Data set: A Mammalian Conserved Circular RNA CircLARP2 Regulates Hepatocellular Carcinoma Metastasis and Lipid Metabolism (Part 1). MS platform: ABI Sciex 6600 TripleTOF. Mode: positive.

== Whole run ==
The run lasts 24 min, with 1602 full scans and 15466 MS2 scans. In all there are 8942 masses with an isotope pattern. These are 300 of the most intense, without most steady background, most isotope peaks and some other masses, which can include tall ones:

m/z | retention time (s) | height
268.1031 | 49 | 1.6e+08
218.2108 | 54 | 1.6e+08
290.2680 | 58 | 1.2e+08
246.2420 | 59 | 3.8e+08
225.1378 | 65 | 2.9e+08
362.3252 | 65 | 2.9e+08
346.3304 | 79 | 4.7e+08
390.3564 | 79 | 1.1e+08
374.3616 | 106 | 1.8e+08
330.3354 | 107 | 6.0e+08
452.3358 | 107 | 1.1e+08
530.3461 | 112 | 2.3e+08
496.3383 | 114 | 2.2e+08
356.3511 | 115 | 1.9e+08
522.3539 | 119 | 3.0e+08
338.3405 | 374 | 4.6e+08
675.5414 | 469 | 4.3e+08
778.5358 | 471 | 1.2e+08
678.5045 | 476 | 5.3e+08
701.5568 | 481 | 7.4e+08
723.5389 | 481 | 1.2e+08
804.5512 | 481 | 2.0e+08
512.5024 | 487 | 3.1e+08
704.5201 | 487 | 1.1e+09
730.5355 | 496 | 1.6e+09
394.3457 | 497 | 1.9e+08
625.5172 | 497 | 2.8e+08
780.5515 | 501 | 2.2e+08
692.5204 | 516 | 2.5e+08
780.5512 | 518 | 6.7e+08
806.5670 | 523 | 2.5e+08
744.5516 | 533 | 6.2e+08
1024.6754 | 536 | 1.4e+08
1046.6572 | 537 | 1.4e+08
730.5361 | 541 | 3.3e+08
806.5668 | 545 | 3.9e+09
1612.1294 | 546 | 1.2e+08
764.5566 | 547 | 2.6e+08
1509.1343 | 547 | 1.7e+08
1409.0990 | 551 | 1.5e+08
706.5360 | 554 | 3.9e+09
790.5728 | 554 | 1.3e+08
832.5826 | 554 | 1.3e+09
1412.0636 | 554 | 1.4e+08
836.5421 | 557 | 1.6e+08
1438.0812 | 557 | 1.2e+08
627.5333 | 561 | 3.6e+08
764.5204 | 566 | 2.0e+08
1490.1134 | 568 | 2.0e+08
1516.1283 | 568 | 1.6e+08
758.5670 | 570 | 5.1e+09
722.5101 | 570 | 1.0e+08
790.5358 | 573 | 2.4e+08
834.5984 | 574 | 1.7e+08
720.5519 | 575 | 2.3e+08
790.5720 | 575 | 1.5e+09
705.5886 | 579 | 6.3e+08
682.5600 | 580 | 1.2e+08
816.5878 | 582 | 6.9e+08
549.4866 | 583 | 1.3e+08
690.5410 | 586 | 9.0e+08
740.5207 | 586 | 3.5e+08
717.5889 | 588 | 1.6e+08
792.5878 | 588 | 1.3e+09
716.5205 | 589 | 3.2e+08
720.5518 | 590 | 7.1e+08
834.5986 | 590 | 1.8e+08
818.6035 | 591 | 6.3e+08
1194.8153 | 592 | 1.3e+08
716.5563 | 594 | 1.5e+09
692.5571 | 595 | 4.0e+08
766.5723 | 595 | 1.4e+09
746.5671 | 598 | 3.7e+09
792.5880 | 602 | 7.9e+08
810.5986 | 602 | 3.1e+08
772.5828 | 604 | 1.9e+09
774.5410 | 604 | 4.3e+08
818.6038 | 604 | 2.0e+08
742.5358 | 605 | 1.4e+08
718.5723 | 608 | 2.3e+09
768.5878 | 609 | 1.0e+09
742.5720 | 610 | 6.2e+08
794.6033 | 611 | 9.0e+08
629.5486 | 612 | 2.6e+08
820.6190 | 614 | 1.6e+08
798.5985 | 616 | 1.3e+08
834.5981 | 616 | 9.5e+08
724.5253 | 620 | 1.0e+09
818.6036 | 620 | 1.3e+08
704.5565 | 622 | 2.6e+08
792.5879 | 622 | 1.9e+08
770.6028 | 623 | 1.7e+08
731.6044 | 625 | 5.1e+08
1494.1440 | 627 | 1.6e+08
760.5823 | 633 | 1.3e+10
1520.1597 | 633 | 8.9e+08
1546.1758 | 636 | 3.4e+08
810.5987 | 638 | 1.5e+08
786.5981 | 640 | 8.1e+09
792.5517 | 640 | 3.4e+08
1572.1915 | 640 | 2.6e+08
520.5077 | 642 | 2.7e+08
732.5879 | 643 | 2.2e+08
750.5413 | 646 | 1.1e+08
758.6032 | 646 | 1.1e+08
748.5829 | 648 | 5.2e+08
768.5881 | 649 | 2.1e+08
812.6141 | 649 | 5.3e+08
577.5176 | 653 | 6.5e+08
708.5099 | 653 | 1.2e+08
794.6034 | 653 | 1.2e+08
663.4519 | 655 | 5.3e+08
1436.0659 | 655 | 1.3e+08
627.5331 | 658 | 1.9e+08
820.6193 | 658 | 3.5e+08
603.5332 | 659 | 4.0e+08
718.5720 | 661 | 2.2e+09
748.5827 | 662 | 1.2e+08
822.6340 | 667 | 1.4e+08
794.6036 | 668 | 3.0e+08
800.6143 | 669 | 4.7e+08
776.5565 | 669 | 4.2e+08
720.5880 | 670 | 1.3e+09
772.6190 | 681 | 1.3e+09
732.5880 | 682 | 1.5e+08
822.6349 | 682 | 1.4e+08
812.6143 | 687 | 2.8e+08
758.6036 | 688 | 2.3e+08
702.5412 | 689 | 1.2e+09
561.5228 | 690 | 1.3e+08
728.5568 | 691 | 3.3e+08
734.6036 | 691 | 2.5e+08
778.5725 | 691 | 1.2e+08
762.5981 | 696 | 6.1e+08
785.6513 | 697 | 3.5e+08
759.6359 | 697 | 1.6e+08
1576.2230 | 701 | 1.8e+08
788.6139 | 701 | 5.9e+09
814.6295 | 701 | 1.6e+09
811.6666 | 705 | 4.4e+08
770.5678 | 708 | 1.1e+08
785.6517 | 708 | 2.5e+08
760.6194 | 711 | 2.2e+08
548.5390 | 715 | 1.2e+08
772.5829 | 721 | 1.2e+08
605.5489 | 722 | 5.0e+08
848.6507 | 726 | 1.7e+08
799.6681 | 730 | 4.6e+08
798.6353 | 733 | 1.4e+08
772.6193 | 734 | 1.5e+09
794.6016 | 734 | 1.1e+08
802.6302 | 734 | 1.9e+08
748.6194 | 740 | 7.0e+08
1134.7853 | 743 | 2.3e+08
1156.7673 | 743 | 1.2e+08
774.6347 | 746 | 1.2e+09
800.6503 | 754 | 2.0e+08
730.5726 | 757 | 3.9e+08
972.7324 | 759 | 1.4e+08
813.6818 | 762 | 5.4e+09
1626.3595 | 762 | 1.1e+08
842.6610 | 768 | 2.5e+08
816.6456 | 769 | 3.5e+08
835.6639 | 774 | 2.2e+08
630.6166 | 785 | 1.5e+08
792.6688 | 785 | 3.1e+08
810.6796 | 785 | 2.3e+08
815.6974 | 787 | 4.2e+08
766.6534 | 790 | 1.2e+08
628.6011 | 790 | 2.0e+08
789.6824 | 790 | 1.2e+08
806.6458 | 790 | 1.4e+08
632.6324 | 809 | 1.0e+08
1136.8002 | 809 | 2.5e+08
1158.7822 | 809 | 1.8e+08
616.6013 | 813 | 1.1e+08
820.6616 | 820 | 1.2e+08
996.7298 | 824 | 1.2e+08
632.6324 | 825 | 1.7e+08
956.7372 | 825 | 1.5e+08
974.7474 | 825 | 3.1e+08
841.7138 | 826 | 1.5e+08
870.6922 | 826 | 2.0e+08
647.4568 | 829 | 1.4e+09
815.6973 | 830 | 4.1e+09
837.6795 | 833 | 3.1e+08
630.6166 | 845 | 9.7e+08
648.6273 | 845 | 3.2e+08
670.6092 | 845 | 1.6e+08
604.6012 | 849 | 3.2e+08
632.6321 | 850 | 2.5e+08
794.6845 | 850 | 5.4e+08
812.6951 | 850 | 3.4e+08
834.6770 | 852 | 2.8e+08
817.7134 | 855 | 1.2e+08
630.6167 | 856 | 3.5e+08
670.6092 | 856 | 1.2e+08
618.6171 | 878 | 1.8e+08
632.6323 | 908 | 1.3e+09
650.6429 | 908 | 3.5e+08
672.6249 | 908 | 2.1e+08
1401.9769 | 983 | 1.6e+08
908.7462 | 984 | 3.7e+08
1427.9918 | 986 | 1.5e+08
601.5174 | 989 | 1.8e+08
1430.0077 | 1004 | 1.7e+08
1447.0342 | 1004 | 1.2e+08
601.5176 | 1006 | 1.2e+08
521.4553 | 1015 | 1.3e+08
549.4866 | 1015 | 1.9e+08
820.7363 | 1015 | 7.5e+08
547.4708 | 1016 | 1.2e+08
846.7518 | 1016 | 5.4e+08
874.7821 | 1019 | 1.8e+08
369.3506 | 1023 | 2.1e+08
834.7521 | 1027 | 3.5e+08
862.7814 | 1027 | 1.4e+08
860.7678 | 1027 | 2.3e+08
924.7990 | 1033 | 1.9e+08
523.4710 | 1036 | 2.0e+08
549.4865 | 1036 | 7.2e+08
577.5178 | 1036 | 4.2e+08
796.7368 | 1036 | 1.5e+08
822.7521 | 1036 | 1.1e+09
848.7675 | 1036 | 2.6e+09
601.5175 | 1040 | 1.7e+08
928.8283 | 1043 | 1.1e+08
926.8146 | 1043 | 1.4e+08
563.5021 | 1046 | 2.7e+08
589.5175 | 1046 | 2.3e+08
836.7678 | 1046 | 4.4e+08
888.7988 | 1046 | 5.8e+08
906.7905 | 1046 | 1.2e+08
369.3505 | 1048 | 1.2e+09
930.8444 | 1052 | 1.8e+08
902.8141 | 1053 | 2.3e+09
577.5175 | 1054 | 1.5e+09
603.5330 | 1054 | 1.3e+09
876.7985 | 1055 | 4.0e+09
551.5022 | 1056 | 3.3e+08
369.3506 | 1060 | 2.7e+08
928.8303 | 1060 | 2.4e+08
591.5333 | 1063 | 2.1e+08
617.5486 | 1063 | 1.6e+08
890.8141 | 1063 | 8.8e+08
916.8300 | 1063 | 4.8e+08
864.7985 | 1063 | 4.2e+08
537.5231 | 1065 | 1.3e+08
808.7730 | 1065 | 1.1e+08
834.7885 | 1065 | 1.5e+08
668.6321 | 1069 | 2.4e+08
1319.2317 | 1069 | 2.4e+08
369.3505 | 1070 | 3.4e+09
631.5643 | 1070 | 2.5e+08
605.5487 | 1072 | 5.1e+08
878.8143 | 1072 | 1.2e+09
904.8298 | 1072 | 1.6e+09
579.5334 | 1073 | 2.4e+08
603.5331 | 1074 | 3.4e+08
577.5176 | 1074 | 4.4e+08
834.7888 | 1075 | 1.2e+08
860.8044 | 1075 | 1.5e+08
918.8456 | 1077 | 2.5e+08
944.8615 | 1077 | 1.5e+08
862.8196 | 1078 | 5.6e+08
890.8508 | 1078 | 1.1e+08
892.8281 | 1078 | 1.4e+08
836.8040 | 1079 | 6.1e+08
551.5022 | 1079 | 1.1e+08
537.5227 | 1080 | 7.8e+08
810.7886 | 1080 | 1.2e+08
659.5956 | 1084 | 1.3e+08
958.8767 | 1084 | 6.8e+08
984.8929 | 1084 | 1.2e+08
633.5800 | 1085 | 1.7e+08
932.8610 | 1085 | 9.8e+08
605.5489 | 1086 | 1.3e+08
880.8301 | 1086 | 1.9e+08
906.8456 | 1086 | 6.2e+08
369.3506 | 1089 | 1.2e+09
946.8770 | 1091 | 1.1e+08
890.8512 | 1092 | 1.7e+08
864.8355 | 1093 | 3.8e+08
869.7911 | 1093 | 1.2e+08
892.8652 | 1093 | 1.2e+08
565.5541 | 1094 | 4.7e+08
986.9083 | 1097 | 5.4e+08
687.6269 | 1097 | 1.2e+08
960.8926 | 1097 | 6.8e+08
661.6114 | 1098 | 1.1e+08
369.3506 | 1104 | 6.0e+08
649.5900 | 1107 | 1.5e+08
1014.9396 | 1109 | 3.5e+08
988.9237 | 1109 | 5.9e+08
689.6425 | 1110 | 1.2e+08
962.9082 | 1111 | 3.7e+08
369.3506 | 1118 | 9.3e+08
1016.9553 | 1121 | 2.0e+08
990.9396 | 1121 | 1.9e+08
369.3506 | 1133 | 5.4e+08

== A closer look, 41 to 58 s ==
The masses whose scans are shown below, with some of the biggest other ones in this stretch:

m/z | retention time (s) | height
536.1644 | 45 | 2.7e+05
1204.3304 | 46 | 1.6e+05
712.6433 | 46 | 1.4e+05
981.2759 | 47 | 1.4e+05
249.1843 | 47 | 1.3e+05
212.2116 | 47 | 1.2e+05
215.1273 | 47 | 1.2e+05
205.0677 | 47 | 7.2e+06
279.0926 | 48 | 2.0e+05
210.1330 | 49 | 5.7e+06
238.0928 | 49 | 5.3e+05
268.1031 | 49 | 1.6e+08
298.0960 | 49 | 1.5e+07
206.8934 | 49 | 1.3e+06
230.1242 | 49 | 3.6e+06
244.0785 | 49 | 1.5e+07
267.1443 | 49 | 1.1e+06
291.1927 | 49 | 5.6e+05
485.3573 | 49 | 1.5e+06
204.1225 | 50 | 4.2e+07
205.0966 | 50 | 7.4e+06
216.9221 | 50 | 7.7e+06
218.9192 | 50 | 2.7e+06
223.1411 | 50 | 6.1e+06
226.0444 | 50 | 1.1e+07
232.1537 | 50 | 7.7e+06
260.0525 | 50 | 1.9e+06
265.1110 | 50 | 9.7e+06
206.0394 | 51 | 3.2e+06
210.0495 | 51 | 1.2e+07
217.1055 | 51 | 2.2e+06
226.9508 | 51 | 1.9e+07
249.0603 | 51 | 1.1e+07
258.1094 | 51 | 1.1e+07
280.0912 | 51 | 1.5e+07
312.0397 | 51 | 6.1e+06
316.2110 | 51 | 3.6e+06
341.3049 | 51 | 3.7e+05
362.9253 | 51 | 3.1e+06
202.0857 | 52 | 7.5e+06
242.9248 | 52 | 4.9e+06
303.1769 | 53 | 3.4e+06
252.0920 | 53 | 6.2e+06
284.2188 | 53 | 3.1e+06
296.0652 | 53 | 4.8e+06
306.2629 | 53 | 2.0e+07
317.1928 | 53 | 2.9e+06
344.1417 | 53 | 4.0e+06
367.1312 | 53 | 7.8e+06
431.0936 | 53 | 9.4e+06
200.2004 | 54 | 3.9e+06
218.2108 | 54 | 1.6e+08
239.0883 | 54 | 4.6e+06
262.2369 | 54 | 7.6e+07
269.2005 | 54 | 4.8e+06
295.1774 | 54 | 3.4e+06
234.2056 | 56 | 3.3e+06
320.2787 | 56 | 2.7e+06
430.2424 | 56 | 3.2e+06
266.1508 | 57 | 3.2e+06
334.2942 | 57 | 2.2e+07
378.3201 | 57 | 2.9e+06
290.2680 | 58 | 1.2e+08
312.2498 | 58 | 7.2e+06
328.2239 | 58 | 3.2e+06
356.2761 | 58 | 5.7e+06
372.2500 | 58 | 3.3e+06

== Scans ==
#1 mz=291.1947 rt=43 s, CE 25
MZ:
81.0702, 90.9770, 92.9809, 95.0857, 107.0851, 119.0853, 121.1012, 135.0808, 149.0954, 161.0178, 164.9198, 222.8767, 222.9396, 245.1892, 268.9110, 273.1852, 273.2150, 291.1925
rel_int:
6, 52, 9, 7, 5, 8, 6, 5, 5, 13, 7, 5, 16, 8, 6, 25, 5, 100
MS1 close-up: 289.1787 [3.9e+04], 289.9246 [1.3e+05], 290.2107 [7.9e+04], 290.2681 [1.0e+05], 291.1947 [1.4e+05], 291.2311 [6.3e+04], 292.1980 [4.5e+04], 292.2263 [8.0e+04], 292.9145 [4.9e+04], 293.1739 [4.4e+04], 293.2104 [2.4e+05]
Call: Neutral losses: H2O to 273.1852, CH2O2 to 245.1892. Fragments with one fitting formula: 135.0808 C9H11O+, 121.1012 C9H13+, 119.0853 C9H11+, 107.0851 C8H11+, 95.0857 C7H11+, 81.0702 C6H9+.

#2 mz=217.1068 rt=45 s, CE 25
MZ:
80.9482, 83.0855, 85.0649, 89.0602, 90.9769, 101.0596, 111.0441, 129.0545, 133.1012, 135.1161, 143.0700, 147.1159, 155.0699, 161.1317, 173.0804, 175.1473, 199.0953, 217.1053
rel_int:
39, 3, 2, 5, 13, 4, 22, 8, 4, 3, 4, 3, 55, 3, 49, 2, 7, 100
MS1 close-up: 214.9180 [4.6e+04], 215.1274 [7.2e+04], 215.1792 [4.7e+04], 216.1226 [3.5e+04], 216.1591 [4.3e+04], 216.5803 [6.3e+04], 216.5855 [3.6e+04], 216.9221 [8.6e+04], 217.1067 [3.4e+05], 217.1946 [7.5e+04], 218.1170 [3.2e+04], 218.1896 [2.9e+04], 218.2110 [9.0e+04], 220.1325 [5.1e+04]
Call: Fragments with one fitting formula: 155.0699 C8H11O3+, 143.0700 C7H11O3+, 129.0545 C6H9O3+, 111.0441 C6H7O2+, 101.0596 C5H9O2+, 89.0602 C4H9O2+, 83.0855 C6H11+.

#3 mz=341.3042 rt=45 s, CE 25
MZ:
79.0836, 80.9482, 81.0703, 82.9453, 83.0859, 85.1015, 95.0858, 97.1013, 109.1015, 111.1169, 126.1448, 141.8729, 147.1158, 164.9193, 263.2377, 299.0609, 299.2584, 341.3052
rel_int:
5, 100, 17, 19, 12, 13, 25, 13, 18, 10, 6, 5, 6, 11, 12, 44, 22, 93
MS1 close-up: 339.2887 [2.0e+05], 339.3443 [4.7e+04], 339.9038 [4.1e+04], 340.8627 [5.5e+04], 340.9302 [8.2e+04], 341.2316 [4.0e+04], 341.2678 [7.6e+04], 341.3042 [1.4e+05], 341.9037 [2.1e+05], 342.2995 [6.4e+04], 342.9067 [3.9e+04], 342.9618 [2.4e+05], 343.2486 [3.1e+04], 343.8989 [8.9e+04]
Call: Ion formula probably C21H41O3+. The spectrum may be mixed.

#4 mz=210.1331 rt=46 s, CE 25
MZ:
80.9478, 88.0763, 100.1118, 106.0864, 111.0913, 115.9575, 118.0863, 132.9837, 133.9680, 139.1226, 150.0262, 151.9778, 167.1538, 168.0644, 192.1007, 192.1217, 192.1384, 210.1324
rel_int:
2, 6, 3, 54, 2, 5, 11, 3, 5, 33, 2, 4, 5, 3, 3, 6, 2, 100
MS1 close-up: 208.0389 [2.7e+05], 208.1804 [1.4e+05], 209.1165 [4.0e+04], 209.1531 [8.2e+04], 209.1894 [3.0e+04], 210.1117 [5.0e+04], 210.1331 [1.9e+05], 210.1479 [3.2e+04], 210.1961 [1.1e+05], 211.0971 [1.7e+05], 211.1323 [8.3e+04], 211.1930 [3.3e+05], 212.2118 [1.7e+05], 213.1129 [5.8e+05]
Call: Tentatively bis-tris, OCCN(CCO)C(CO)(CO)CO (C8H19NO5, [M+H]+). Confidence 0.61. Likely class: Organonitrogen compounds. The spectrum may be mixed.
Possible structures for C8H19NO5 [M+H]+ (probability): bis-tris, OCCN(CCO)C(CO)(CO)CO 0.61; other 0.39
Peak assignments: 210.1324 precursor; 118.0863 C5H12NO2+; 106.0864 C4H12NO2+; 100.1118 C6H14N+; 88.0763 C4H10NO+

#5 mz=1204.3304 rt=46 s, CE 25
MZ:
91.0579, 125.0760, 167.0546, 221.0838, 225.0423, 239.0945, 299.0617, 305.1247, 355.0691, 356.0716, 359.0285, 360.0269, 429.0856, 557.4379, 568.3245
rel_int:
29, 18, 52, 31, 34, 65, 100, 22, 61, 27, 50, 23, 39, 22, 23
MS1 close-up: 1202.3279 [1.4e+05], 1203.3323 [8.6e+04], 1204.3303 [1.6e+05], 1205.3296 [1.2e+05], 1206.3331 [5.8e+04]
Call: Reads as siloxane background ion. Confidence 0.95.

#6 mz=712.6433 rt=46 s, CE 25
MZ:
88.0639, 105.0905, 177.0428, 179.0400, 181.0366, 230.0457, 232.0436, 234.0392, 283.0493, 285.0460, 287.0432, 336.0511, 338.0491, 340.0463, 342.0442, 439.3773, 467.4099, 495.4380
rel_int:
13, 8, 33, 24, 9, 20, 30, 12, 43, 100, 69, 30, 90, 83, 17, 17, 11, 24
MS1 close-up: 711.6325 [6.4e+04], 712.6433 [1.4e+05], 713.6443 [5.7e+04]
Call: Ion formula probably C43H86NO6+. Much of the strong signal is not assigned to this ion.

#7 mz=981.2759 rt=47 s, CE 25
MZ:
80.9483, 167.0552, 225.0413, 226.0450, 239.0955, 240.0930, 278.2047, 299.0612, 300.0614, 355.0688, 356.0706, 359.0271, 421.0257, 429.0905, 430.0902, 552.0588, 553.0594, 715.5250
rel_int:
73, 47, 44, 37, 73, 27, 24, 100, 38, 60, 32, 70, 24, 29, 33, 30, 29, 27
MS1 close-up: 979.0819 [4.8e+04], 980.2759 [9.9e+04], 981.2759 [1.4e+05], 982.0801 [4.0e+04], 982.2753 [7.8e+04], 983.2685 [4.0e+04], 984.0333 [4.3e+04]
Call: Reads as siloxane background ion. This scan alone may not settle the call. Confidence 0.93.

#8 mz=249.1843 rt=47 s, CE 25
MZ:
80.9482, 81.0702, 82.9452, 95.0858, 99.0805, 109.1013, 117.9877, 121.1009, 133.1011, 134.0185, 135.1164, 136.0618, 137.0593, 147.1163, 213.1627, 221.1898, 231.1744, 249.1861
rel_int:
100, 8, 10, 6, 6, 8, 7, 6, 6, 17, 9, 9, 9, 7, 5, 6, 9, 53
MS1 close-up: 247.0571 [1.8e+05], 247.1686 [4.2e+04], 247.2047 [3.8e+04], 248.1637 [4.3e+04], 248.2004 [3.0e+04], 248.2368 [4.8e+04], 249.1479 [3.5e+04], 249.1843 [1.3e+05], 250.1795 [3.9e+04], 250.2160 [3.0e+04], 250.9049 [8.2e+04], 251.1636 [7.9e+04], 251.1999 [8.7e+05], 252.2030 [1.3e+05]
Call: Composition C16H25O2+; not identified further.

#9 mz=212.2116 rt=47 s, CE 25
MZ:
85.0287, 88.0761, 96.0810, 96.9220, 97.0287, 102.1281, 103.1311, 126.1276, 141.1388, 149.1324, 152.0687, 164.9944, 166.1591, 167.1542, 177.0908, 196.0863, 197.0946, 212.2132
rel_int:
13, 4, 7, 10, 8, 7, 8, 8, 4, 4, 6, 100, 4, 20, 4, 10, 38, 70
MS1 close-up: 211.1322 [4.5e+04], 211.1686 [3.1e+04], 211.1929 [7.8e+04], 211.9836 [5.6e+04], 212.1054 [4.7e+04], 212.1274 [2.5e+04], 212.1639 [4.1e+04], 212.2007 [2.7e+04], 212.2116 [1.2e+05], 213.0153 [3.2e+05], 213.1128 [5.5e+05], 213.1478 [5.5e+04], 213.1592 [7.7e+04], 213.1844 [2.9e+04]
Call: Ion formula probably C12H26N3+. The call may need more than this one scan. The spectrum may be mixed.

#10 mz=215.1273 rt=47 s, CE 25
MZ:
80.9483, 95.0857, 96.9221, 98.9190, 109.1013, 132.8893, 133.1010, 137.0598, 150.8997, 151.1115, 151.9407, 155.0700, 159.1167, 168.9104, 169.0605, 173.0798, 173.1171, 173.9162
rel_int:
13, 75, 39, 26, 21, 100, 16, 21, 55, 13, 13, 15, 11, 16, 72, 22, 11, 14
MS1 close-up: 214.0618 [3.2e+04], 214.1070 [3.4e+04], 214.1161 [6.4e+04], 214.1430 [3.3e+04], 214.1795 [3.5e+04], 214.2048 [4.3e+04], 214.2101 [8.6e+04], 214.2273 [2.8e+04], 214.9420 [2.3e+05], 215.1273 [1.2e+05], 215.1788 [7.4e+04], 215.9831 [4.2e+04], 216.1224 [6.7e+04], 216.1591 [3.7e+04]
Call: Ion formula probably C11H19O4+. The spectrum may be mixed.

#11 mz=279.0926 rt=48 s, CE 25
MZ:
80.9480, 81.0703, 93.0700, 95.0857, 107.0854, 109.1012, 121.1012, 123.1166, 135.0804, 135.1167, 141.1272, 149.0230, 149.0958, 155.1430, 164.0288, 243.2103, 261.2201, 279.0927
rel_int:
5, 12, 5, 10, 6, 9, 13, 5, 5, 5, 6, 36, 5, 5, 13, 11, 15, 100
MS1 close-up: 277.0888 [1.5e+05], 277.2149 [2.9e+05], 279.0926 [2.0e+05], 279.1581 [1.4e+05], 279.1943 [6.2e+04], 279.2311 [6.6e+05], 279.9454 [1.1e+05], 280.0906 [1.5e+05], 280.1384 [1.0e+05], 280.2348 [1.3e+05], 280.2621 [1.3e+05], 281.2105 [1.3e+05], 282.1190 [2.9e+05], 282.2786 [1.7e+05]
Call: Ion formula probably C18H16OP+. The spectrum may be mixed.

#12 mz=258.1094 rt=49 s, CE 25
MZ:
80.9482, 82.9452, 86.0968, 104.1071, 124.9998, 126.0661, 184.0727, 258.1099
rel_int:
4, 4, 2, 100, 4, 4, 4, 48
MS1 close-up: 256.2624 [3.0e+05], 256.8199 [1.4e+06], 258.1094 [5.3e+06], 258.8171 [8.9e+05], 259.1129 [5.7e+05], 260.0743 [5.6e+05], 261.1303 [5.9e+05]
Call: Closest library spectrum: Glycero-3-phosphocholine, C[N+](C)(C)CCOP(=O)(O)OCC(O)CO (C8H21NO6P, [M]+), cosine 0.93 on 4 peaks; too weak to name it. Candidate ion formulas, none certain: C8H21NO6P+ 0.66. If C8H21NO6P+: assigned ions: 184.0727 C5H15NO4P+, 104.1071 C5H14NO+.

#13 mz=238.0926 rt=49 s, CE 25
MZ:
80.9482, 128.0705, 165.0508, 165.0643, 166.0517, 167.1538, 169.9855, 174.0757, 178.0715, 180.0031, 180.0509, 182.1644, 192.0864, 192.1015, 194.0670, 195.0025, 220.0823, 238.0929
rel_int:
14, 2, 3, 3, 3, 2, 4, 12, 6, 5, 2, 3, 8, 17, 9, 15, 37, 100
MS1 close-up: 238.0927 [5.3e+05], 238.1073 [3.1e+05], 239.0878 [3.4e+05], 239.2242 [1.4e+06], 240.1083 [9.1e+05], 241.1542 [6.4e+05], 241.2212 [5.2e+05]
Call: C9H12N5O3+; most likely C9H11N5O3 as [M+H]+. No structure assigned. Confidence 0.74.
Possible structures for C9H11N5O3 [M+H]+ (probability): Biopterin, CC(O)C(O)c1cnc2[nH]c(=N)nc(O)c2n1 0.14; 7-[(1R,2S)-1,2-dihydroxypropyl]-2-imino-4aH-pteridin-4-one, CC(O)C(O)C1=NC2=NC(=N)NC(=O)C2N=C1 0.07; other 0.79
Peak assignments: 238.0929 precursor; 220.0823 C9H10N5O2+; 194.0670 C7H8N5O2+; 180.0509 C6H6N5O2+; 178.0715 C7H8N5O+; 128.0705 C6H10NO2+

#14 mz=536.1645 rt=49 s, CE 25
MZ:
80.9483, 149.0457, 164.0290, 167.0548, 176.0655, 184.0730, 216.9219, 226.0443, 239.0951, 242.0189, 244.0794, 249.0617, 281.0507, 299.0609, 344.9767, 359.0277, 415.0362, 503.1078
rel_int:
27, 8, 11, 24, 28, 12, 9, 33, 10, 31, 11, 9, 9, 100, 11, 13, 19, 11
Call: Reads as siloxane background ion. This scan alone may not settle the call. Confidence 0.93.

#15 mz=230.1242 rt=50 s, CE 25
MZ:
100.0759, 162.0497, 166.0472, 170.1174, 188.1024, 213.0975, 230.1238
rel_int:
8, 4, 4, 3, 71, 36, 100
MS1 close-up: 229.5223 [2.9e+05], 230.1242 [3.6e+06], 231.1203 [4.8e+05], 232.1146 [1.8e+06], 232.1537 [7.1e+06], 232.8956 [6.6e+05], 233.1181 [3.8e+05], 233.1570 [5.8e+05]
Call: Composition C8H16N5O3+; not identified further. This scan alone may not settle the call. Confidence 0.93.
Peak assignments: 230.1238 precursor; 213.0975 C8H13N4O3+; 188.1024 C7H14N3O3+; 100.0759 C5H10NO+

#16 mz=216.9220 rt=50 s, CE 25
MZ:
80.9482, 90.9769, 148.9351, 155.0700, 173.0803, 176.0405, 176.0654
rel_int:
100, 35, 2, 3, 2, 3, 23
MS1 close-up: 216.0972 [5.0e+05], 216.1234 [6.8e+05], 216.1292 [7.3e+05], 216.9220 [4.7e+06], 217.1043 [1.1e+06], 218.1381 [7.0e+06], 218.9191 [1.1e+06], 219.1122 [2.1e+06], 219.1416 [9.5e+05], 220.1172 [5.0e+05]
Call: Likely salt cluster ion: C2H2O4ClNa4+. Confidence 0.97.

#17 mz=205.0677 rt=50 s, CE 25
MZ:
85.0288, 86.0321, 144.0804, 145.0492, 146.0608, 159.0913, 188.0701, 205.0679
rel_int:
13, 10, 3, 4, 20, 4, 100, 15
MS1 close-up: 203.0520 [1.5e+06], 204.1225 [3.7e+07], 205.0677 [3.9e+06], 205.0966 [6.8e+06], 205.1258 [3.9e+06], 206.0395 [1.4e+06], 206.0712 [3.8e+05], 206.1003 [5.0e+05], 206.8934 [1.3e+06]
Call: Ion formula probably C6H14NaO6+. The call may need more than this one scan. Much of the strong signal is not assigned to this ion. The spectrum may be mixed.

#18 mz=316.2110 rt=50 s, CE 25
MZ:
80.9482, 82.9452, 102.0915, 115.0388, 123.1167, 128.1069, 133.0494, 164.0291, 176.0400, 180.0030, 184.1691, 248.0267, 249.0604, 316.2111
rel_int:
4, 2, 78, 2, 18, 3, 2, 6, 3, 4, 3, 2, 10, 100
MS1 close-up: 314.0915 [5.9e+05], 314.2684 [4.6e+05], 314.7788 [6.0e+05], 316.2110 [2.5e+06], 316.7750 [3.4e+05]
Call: C16H30NO5+; most likely C16H29NO5 as [M+H]+. No structure assigned. Confidence 0.88.
Possible structures for C16H29NO5 [M+H]+ (probability): COC(=O)CCC(=O)OCCN1C(C)(C)CC(O)CC1(C)C 0.11; CC1(C)CC(OC(=O)CCCC(=O)O)CC(C)(C)N1CCO (in silico) 0.03; COC(=O)CCC(=O)OC1CC(C)(C)N(CCO)C(C)(C)C1 (in silico) 0.03; other 0.83
Peak assignments: 316.2111 precursor; 123.1167 C9H15+; 102.0915 C5H12NO+

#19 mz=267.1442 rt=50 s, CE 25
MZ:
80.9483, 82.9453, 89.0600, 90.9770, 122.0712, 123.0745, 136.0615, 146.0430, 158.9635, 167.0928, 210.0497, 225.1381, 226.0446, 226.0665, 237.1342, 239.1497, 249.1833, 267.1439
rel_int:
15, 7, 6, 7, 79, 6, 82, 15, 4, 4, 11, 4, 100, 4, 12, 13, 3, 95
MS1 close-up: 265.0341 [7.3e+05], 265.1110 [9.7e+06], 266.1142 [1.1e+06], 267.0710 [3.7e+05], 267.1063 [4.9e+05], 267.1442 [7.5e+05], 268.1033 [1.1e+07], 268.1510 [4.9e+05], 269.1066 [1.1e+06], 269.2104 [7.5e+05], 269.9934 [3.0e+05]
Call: Fragments with one fitting formula: 122.0712 C6H8N3+, 89.0600 C4H9O2+. The spectrum may be mixed.

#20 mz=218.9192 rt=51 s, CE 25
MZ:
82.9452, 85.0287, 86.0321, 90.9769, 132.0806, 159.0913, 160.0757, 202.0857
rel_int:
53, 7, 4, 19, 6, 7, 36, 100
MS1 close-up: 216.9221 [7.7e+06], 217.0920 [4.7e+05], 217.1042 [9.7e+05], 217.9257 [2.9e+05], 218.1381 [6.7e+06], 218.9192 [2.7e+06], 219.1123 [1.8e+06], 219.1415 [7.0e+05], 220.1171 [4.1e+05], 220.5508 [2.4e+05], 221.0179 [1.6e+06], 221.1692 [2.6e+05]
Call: Unknown.

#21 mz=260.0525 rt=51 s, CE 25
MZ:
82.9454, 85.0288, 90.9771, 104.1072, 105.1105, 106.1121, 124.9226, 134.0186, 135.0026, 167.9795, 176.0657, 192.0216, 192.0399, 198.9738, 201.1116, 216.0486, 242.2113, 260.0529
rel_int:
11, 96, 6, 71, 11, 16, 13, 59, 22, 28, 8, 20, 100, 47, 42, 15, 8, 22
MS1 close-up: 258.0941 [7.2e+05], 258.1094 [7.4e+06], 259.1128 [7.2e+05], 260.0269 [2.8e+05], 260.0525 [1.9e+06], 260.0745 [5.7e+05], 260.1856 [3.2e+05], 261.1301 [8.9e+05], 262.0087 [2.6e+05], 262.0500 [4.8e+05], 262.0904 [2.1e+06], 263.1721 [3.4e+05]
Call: Fragments with one fitting formula: 104.1072 C5H14NO+, 85.0288 C4H5O2+. Possible markers: 104.1072 (choline).

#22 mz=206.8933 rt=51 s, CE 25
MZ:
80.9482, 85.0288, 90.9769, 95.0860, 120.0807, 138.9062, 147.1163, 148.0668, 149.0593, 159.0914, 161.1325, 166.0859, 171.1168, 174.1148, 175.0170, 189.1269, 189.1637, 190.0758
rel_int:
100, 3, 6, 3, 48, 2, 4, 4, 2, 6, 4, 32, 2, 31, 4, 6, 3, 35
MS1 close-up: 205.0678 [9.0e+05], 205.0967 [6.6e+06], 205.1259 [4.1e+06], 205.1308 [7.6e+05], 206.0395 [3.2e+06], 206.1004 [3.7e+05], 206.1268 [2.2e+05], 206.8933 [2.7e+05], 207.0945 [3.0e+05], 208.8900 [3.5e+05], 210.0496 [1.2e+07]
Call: Likely salt cluster ion: CHO2Cl2Na4+. Confidence 0.95. The spectrum may be mixed.

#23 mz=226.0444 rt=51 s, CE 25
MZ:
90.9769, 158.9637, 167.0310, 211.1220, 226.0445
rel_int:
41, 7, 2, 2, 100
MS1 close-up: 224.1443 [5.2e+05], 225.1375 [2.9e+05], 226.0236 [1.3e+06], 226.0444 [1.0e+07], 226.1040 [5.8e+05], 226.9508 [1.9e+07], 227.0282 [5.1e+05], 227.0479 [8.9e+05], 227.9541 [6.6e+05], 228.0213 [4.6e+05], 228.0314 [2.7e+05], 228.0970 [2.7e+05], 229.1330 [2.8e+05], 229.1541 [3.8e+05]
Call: Reads as inorganic or metal-containing ion. This scan alone may not settle the call. Confidence 0.78.

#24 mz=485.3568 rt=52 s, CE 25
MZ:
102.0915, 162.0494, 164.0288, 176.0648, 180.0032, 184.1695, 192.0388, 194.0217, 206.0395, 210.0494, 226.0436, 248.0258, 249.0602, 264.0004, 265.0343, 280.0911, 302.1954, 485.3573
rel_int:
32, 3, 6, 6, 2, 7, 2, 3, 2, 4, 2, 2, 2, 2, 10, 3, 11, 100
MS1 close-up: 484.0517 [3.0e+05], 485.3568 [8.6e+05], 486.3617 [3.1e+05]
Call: Ion formula probably C26H49N2O6+. Confidence 0.53.
Possible structures for C26H48N2O6 [M+H]+ (probability): CC1(C)CC(OC(=O)CCC(=O)OC2CC(C)(C)N(CCO)C(C)(C)C2)CC(C)(C)N1CCO 0.08; CCON1C(C)(C)CC(OC(=O)CCC(=O)OC2CC(C)(C)N(OCC)C(C)(C)C2)CC1(C)C 0.06; CC(O)N1C(C)(C)CC(OC(=O)CCC(=O)OC2CC(C)(C)N(C(C)O)C(C)(C)C2)CC1(C)C 0.04; other 0.82
Peak assignments: 485.3573 precursor; 302.1954 C15H28NO5+; 184.1695 C11H22NO+; 102.0915 C5H12NO+

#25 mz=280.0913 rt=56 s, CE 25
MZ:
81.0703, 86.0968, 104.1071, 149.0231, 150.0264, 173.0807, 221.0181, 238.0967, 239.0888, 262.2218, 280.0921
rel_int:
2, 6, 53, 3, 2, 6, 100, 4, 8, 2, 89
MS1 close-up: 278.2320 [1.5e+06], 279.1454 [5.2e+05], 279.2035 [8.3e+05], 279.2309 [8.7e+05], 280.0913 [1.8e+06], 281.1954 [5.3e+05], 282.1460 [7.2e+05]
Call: Glycero-3-phosphocholine, C[N+](C)(C)CCOP(=O)([O-])OCC(O)CO; C8H20NO6P, [M+Na]+. No standard was run. Confidence 0.95. Likely class: Glycerophospholipids.
Possible structures for C8H20NO6P [M+Na]+ (probability): Glycero-3-phosphocholine, C[N+](C)(C)CCOP(=O)([O-])OCC(O)CO 0.95; other 0.05
Peak assignments: 280.0921 precursor; 221.0181 C5H11NaO6P+ (*CCOP(=O)([O-])OCC(O)CO); 104.1071 C5H14NO+ choline; 86.0968 C5H12N+

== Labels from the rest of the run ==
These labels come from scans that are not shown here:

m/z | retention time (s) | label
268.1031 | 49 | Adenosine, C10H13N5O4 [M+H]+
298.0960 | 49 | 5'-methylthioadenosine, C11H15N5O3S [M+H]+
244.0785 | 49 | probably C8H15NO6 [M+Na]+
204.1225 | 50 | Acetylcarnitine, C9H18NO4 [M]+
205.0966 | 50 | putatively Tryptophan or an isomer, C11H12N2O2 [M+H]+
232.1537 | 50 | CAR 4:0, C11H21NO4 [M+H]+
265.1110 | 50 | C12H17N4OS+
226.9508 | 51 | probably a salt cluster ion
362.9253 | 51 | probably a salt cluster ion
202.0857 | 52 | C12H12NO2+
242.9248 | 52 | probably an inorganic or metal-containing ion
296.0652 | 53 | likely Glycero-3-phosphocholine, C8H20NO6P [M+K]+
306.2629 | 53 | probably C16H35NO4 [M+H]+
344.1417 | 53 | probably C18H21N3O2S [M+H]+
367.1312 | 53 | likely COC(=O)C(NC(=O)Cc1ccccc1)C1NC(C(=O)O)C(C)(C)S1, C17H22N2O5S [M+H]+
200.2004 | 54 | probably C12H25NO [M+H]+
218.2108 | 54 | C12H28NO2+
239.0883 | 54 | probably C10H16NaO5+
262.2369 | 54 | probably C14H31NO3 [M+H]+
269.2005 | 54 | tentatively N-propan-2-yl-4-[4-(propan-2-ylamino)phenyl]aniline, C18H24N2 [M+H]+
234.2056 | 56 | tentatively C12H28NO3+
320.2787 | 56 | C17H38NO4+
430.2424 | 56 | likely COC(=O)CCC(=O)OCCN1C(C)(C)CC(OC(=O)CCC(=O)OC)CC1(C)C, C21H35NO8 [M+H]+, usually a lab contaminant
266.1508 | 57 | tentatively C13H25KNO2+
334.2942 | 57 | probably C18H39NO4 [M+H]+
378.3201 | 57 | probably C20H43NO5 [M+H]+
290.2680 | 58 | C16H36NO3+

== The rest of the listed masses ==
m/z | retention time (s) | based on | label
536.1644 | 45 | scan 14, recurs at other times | probably a siloxane background ion (perhaps background, or a peak's tail)
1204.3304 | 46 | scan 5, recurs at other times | probably a siloxane background ion (perhaps background, or a peak's tail)
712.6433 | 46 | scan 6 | tentatively C43H86NO6+ (the spectrum may be mixed)
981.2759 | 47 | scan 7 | probably a siloxane background ion
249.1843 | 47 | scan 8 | probably C16H25O2+
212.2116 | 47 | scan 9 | tentatively C12H26N3+ (the spectrum may be mixed)
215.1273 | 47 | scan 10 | tentatively C11H19O4+ (the spectrum may be mixed)
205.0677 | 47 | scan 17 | tentatively C6H14NaO6+ (the spectrum may be mixed)
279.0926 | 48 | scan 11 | tentatively C18H16OP+ (the spectrum may be mixed)
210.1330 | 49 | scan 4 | tentatively bis-tris, C8H19NO5 [M+H]+ (the spectrum may be mixed), usually a lab contaminant
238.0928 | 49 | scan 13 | probably C9H11N5O3 [M+H]+
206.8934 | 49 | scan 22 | probably a salt cluster ion
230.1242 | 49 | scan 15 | probably C8H16N5O3+
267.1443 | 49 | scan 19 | no label
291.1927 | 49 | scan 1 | no label
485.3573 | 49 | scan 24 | tentatively C26H49N2O6+
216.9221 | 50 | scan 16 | probably a salt cluster ion
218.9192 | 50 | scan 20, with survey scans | probably an isotope peak of 216.9221
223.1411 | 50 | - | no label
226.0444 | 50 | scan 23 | probably an inorganic or metal-containing ion
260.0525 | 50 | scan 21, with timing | probably [M+K]+ of the molecule that gives 244.0785 (C8H15NO6)
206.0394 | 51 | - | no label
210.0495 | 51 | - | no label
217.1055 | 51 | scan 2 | no label
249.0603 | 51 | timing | probably [M+2Na-H]+ of the molecule that gives 205.0966 (putatively Tryptophan or an isomer)
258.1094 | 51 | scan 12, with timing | probably [M+H]+ of the molecule that gives 280.0912 (Glycero-3-phosphocholine)
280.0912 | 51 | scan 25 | Glycero-3-phosphocholine, C8H20NO6P [M+Na]+
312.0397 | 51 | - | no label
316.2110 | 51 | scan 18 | probably C16H29NO5 [M+H]+
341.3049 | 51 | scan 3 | tentatively C21H41O3+ (the spectrum may be mixed)
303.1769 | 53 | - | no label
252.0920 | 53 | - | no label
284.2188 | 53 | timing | probably [M+Na]+ of the molecule that gives 262.2369 (C14H31NO3)
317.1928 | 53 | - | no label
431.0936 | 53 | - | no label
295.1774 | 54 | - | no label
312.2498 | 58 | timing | probably [M+Na]+ of the molecule that gives 290.2680 (C16H35NO3)
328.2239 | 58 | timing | probably [M+K]+ of the molecule that gives 290.2680 (C16H35NO3)
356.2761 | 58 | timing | probably [M+Na]+ of the molecule that gives 334.2942 (C18H39NO4)
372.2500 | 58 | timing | probably [M+K]+ of the molecule that gives 334.2942 (C18H39NO4)

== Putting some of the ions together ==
- At 49 s, 2 masses probably come from one molecule, C8H15NO6: 244.0785 [M+Na]+ and 260.0525 [M+K]+.
- At 50 s, 2 masses probably come from one molecule, putatively Tryptophan or an isomer (C11H12N2O2): 205.0966 [M+H]+ and 249.0603 [M+2Na-H]+.
- At 51 s, 2 masses probably come from one molecule, Glycero-3-phosphocholine (C8H20NO6P): 280.0912 [M+Na]+ and 258.1094 [M+H]+.
- At 54 s, 2 masses probably come from one molecule, C14H31NO3: 262.2369 [M+H]+ and 284.2188 [M+Na]+.
- At 57 s, 3 masses probably come from one molecule, C18H39NO4: 334.2942 [M+H]+, 356.2761 [M+Na]+ and 372.2500 [M+K]+.
- At 58 s, 3 masses probably come from one molecule, C16H35NO3: 290.2680 [M+H]+, 312.2498 [M+Na]+ and 328.2239 [M+K]+.